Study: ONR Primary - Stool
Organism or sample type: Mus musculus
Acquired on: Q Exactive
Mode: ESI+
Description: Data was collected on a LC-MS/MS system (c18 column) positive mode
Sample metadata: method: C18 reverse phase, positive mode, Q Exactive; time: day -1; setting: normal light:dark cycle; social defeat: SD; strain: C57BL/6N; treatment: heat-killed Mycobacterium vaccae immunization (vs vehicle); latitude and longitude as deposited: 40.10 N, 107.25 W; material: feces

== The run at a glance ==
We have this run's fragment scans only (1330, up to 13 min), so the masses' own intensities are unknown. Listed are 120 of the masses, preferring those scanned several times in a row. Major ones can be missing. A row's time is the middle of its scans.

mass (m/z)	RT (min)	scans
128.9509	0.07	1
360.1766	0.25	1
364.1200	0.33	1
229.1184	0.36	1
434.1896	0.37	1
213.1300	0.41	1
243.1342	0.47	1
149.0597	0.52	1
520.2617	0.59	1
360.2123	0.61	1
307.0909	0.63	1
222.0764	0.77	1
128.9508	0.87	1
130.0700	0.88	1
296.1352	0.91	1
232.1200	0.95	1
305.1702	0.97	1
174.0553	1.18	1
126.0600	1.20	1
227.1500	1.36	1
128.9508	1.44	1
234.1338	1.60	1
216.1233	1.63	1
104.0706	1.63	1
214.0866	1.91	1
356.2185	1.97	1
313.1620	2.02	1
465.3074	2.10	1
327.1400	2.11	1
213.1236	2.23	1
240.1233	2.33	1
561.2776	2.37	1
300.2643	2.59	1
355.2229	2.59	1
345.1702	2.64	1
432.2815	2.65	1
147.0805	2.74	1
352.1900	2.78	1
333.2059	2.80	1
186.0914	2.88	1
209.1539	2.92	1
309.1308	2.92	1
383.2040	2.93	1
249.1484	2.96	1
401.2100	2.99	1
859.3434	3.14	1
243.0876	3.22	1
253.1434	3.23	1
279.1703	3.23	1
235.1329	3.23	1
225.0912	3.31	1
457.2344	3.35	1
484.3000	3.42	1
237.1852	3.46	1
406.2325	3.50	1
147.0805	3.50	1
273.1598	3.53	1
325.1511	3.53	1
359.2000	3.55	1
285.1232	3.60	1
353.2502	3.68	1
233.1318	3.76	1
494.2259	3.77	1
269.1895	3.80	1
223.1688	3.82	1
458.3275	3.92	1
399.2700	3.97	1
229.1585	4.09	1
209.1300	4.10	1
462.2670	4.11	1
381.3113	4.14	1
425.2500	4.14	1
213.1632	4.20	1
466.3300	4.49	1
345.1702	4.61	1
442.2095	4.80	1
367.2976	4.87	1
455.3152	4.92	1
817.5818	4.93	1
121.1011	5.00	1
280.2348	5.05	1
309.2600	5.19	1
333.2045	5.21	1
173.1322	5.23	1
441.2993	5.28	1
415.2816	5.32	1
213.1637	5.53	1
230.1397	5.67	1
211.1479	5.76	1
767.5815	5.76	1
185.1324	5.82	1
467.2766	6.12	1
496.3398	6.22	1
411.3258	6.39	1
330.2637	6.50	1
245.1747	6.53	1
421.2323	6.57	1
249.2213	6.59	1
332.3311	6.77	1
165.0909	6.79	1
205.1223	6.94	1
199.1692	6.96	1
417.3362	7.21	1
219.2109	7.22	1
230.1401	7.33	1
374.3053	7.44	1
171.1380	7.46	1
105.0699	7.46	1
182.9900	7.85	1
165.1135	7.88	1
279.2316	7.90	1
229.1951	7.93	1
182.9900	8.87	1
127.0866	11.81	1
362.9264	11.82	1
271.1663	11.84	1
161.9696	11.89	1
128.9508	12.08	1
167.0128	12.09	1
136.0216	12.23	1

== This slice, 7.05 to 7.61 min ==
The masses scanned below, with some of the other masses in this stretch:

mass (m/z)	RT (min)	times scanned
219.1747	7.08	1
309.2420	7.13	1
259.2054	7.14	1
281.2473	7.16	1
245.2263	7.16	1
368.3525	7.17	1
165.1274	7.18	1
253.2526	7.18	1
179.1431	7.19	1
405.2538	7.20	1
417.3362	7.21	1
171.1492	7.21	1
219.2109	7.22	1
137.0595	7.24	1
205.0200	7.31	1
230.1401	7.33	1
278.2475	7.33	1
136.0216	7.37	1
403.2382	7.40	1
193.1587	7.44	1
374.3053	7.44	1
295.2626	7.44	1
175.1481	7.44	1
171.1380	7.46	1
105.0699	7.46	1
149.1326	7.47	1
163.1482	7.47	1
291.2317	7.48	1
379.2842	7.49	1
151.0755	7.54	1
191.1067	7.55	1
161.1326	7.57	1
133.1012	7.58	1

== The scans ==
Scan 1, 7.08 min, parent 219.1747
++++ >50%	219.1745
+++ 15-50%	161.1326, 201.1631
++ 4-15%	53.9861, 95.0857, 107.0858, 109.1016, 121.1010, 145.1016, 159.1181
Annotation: Ion formula C15H23O+; adduct and structure open.
Peak formulas, by exact mass:
- 95.0857 C7H11+
- 107.0858 C8H11+
- 109.1016 C8H13+
- 121.1010 C9H13+
- 145.1016 C11H13+
- 161.1326 C12H17+
- 201.1631 C15H21+
- 219.1745 precursor

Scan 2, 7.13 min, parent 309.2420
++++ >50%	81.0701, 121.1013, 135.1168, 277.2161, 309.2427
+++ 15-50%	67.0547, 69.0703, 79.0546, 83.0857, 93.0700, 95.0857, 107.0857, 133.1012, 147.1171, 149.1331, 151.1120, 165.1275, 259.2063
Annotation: Ion formula C19H33O3+; adduct and structure open. Class: Fatty Acyls.
Peak formulas, by exact mass:
- 67.0547 C5H7+
- 69.0703 C5H9+
- 79.0546 C6H7+
- 81.0701 C6H9+
- 83.0857 C6H11+
- 93.0700 C7H9+
- 95.0857 C7H11+
- 107.0857 C8H11+
- 121.1013 C9H13+
- 133.1012 C10H13+
- 135.1168 C10H15+
- 147.1171 C11H15+
- 149.1331 C11H17+
- 151.1120 C10H15O+
- 165.1275 C11H17O+
- 259.2063 C18H27O+
- 277.2161 C18H29O2+
- 309.2427 precursor

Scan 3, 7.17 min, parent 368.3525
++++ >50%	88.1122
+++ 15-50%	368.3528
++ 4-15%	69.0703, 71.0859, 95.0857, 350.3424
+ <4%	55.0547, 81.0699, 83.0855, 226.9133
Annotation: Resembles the [M+H]+ spectrum of 3-hydroxyoctadecanoyl amylamine (CCCCCCCCCCCCCCCC(O)CC(=O)NCCCCC, m/z 370.3680); the precursor differs by -H2. 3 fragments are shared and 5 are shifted. Ion C23H46NO2+, neutral C23H45NO2. The scaffold is a hypothesis.
Peak formulas, by exact mass:
- 55.0547 C4H7+
- 69.0703 C5H9+
- 71.0859 C5H11+
- 81.0699 C6H9+
- 83.0855 C6H11+
- 88.1122 C5H14N+
- 95.0857 C7H11+
- 350.3424 C23H44NO+
- 368.3528 precursor

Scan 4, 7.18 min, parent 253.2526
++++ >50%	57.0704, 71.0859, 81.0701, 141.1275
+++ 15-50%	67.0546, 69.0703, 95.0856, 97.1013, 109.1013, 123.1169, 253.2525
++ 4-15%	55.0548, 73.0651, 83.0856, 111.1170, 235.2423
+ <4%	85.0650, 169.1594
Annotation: Ion formula C17H33O+; adduct and structure open. Class: Fatty Acyls.
Peak formulas, by exact mass:
- 55.0548 C4H7+
- 57.0704 C4H9+
- 67.0546 C5H7+
- 69.0703 C5H9+
- 71.0859 C5H11+
- 73.0651 C4H9O+
- 81.0701 C6H9+
- 83.0856 C6H11+
- 95.0856 C7H11+
- 97.1013 C7H13+
- 109.1013 C8H13+
- 111.1170 C8H15+
- 123.1169 C9H15+
- 141.1275 C9H17O+
- 235.2423 C17H31+
- 253.2525 precursor

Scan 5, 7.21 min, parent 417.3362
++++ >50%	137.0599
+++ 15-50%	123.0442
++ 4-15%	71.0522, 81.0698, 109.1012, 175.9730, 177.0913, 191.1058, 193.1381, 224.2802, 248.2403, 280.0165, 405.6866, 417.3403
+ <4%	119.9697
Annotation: Ion formula C27H45O3+; adduct and structure open.
Peak formulas, by exact mass:
- 81.0698 C6H9+
- 109.1012 C8H13+
- 123.0442 C7H7O2+
- 137.0599 C8H9O2+
- 177.0913 C11H13O2+
- 417.3403 precursor

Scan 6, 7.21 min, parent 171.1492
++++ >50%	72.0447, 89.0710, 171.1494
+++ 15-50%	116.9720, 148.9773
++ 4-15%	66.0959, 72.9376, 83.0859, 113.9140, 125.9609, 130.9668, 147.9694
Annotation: Tentatively 3-Cyclohexyl-1,1-dimethylurea, CN(C)C(=O)NC1CCCCC1 (C9H18N2O, [M+H]+).
Chance of each structure for C9H18N2O [M+H]+:
- 3-Cyclohexyl-1,1-dimethylurea, CN(C)C(=O)NC1CCCCC1, p=0.58
- other, p=0.42
Peak formulas, by exact mass:
- 72.0447 C3H6NO+
- 83.0859 C6H11+
- 89.0710 C3H9N2O+
- 171.1494 precursor

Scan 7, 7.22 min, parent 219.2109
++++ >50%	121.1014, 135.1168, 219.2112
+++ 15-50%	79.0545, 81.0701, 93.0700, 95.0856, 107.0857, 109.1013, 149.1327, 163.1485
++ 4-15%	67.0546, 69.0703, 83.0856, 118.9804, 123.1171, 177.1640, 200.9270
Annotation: Ion formula C16H27+; adduct and structure open.
Peak formulas, by exact mass:
- 67.0546 C5H7+
- 69.0703 C5H9+
- 79.0545 C6H7+
- 81.0701 C6H9+
- 83.0856 C6H11+
- 93.0700 C7H9+
- 95.0856 C7H11+
- 107.0857 C8H11+
- 109.1013 C8H13+
- 121.1014 C9H13+
- 123.1171 C9H15+
- 135.1168 C10H15+
- 149.1327 C11H17+
- 163.1485 C12H19+
- 177.1640 C13H21+
- 219.2112 precursor

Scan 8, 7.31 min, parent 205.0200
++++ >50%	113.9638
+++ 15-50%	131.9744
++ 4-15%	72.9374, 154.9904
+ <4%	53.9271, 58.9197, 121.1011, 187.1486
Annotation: Likely inorganic or metal-containing ion.

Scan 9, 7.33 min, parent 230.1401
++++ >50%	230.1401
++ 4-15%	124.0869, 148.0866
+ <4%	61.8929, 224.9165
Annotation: Ion formula C12H16N5+; adduct and structure open. This scan alone may not settle the call.
Peak formulas, by exact mass:
- 124.0869 C6H10N3+
- 148.0866 C8H10N3+
- 230.1401 precursor

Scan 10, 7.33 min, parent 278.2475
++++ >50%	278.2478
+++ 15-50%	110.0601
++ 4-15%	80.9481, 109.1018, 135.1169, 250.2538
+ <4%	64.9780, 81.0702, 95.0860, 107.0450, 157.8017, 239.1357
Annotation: Ion formula C18H32NO+; adduct and structure open.
Chance of each structure for C18H31NO [M+H]+:
- 5-tridecyl-1H-pyrrole-2-carbaldehyde, CCCCCCCCCCCCCc1ccc(C=O)[nH]1, p=0.22
- other, p=0.78
Peak formulas, by exact mass:
- 81.0702 C6H9+
- 95.0860 C7H11+
- 109.1018 C8H13+
- 110.0601 C6H8NO+
- 135.1169 C10H15+
- 250.2538 C17H32N+
- 278.2478 precursor

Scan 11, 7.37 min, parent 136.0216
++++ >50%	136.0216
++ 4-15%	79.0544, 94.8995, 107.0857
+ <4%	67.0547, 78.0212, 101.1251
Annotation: Likely inorganic or metal-containing ion. This scan alone may not settle the call.

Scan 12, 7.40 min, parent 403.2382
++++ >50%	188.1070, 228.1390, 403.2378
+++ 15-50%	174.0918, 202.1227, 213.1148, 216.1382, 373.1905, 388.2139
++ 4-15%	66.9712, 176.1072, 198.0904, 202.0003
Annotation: Ion formula probably C26H31N2O2+.
Peak formulas, by exact mass:
- 174.0918 C11H12NO+
- 176.1072 C11H14NO+
- 188.1070 C12H14NO+
- 202.1227 C13H16NO+
- 213.1148 C14H15NO+•
- 216.1382 C14H18NO+
- 228.1390 C15H18NO+
- 373.1905 C24H25N2O2+
- 388.2139 C25H28N2O2+•
- 403.2378 precursor

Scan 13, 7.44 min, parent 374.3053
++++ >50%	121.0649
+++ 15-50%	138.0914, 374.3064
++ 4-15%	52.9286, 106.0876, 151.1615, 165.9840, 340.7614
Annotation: C24H40NO2+; most likely C24H39NO2 as [M+H]+. No structure assigned.
Peak formulas, by exact mass:
- 121.0649 C8H9O+
- 138.0914 C8H12NO+
- 374.3064 precursor

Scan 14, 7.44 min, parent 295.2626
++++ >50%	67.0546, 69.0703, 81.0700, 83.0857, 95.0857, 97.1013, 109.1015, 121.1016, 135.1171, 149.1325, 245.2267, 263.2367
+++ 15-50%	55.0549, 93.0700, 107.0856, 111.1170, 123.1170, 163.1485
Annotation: Tentatively the lipid FA 18:1;O methyl ester (C19H36O3, [M+H-H2O]+).
Peak formulas, by exact mass:
- 55.0549 C4H7+
- 67.0546 C5H7+
- 69.0703 C5H9+
- 81.0700 C6H9+
- 83.0857 C6H11+
- 93.0700 C7H9+
- 95.0857 C7H11+
- 97.1013 C7H13+
- 107.0856 C8H11+
- 109.1015 C8H13+
- 111.1170 C8H15+
- 121.1016 C9H13+
- 123.1170 C9H15+
- 135.1171 C10H15+
- 149.1325 C11H17+
- 163.1485 C12H19+
- 245.2267 C18H29+
- 263.2367 C18H31O+

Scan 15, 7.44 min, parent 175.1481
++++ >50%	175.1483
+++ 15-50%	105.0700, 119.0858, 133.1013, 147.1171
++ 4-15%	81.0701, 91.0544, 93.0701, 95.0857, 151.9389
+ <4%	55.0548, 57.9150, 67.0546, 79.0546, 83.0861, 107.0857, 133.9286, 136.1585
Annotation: Ion formula C13H19+; adduct and structure open.
Peak formulas, by exact mass:
- 55.0548 C4H7+
- 67.0546 C5H7+
- 79.0546 C6H7+
- 81.0701 C6H9+
- 83.0861 C6H11+
- 91.0544 C7H7+
- 93.0701 C7H9+
- 95.0857 C7H11+
- 105.0700 C8H9+
- 107.0857 C8H11+
- 119.0858 C9H11+
- 133.1013 C10H13+
- 147.1171 C11H15+
- 175.1483 precursor

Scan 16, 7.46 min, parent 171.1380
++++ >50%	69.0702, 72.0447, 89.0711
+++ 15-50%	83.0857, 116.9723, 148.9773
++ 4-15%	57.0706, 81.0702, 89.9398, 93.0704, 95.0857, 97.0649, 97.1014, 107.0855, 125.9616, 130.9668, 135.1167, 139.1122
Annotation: C10H19O2+; most likely C10H18O2 as [M+H]+. No structure assigned. Much of the strong signal is not assigned to this ion.

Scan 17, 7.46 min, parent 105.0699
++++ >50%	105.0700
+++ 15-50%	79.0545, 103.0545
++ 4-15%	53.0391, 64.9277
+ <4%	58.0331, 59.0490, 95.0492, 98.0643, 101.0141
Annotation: Ion formula C8H9+; adduct and structure open.
Peak formulas, by exact mass:
- 53.0391 C4H5+
- 79.0545 C6H7+
- 105.0700 precursor

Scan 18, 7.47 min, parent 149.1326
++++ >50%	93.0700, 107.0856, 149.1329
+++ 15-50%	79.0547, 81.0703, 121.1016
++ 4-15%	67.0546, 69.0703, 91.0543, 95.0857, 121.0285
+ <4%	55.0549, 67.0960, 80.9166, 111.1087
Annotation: Ion formula C11H17+; adduct and structure open.
Peak formulas, by exact mass:
- 55.0549 C4H7+
- 67.0546 C5H7+
- 69.0703 C5H9+
- 79.0547 C6H7+
- 81.0703 C6H9+
- 91.0543 C7H7+
- 93.0700 C7H9+
- 95.0857 C7H11+
- 107.0856 C8H11+
- 121.1016 C9H13+
- 149.1329 precursor

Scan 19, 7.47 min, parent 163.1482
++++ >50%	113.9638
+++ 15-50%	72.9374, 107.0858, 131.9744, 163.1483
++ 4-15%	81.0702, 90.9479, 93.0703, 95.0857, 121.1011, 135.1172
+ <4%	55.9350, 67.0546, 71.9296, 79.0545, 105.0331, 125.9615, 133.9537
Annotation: Ion formula C12H19+; adduct and structure open. This scan alone may not settle the call. Much of the strong signal is not assigned to this ion.

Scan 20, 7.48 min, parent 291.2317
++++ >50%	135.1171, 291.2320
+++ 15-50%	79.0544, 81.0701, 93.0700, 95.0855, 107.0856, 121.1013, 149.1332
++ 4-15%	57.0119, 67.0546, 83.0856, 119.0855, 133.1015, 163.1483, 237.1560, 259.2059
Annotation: Ion formula C19H31O2+; adduct and structure open. Class: Fatty Acyls.
Peak formulas, by exact mass:
- 67.0546 C5H7+
- 79.0544 C6H7+
- 81.0701 C6H9+
- 83.0856 C6H11+
- 93.0700 C7H9+
- 95.0855 C7H11+
- 107.0856 C8H11+
- 119.0855 C9H11+
- 121.1013 C9H13+
- 133.1015 C10H13+
- 135.1171 C10H15+
- 149.1332 C11H17+
- 163.1483 C12H19+
- 259.2059 C18H27O+
- 291.2320 precursor

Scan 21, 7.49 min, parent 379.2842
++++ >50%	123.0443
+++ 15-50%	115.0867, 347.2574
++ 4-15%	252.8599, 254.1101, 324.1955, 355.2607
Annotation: C23H39O4+; most likely C23H38O4 as [M+H]+. No structure assigned.
Peak formulas, by exact mass:
- 123.0443 C7H7O2+
- 347.2574 C22H35O3+

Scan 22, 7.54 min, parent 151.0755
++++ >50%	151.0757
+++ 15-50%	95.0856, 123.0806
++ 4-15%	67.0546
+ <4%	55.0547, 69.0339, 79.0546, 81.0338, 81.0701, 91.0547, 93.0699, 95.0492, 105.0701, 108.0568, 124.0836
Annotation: Level 3: related to the [M+H]+ ion of 4-Methylcatechol, Cc1ccc(O)c(O)c1, with +C2H2 (+26.0157 Da). (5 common, 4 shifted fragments) So [M+H]+ of C9H10O2. Most simply C2H2 more (two carbons and a double bond), position undetermined.
Peak formulas, by exact mass:
- 55.0547 C4H7+
- 67.0546 C5H7+
- 69.0339 C4H5O+
- 79.0546 C6H7+
- 81.0338 C5H5O+
- 81.0701 C6H9+
- 93.0699 C7H9+
- 95.0492 C6H7O+
- 95.0856 C7H11+
- 105.0701 C8H9+
- 123.0806 C8H11O+
- 151.0757 precursor

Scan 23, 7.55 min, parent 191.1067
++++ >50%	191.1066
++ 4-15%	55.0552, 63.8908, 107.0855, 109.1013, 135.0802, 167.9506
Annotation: Ion formula probably C12H15O2+.
Chance of each structure for C12H14O2 [M+H]+:
- 3,6,8-trimethyl-3,4-dihydrochromen-2-one, Cc1cc(C)c2c(c1)CC(C)C(=O)O2, p=0.09
- 3,5,7-trimethyl-2,3-dihydrochromen-4-one, Cc1cc(C)c2c(c1)OCC(C)C2=O, p=0.05
- 4-hydroxy-2,5,7-trimethyl-2,3-dihydroinden-1-one, Cc1cc(C)c2c(c1O)CC(C)C2=O, p=0.04
- other, p=0.82
Peak formulas, by exact mass:
- 55.0552 C4H7+
- 107.0855 C8H11+
- 109.1013 C8H13+
- 135.0802 C9H11O+
- 191.1066 precursor

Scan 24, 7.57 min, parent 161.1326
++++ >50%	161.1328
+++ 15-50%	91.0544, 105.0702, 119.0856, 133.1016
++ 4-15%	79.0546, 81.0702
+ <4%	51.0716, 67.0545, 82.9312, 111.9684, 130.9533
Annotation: Ion formula C12H17+; adduct and structure open.
Peak formulas, by exact mass:
- 67.0545 C5H7+
- 79.0546 C6H7+
- 81.0702 C6H9+
- 91.0544 C7H7+
- 105.0702 C8H9+
- 119.0856 C9H11+
- 133.1016 C10H13+
- 161.1328 precursor

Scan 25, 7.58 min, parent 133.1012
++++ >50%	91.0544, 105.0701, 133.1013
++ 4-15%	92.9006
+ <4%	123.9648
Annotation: Ion formula C10H13+; adduct and structure open.
Peak formulas, by exact mass:
- 91.0544 C7H7+
- 105.0701 C8H9+
- 133.1013 precursor

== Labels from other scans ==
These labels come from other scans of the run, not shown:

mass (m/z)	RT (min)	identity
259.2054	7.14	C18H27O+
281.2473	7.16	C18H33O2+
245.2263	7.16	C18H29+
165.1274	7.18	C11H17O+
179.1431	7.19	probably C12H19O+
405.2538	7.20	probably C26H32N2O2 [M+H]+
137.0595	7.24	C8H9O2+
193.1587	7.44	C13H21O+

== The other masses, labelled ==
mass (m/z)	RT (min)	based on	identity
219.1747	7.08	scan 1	C15H23O+
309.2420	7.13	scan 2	C19H33O3+
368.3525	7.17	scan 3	probably C23H45NO2 [M+H]+
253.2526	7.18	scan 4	C17H33O+
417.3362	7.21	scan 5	C27H45O3+
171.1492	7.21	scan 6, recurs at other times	tentatively 3-Cyclohexyl-1,1-dimethylurea, C9H18N2O [M+H]+ (perhaps background, or a peak's tail)
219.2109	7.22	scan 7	C16H27+
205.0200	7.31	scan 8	probably an inorganic or metal-containing ion
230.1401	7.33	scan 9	probably C12H16N5+
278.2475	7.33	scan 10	C18H32NO+
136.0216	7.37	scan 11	probably an inorganic or metal-containing ion
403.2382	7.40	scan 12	tentatively C26H31N2O2+
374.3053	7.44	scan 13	probably C24H39NO2 [M+H]+
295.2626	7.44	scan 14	tentatively FA 18:1;O methyl ester, C19H36O3 [M+H-H2O]+
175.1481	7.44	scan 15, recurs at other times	C13H19+ (perhaps background, or a peak's tail)
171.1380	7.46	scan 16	probably C10H18O2 [M+H]+ (the spectrum may be mixed)
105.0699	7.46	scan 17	C8H9+
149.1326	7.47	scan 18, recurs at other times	C11H17+ (perhaps background, or a peak's tail)
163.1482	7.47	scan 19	probably C12H19+ (the spectrum may be mixed)
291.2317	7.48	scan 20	C19H31O2+
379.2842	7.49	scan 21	probably C23H38O4 [M+H]+
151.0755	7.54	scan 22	probably C9H10O2 [M+H]+
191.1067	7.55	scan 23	tentatively C12H15O2+
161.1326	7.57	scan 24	C12H17+
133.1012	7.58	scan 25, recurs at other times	C10H13+ (perhaps background, or a peak's tail)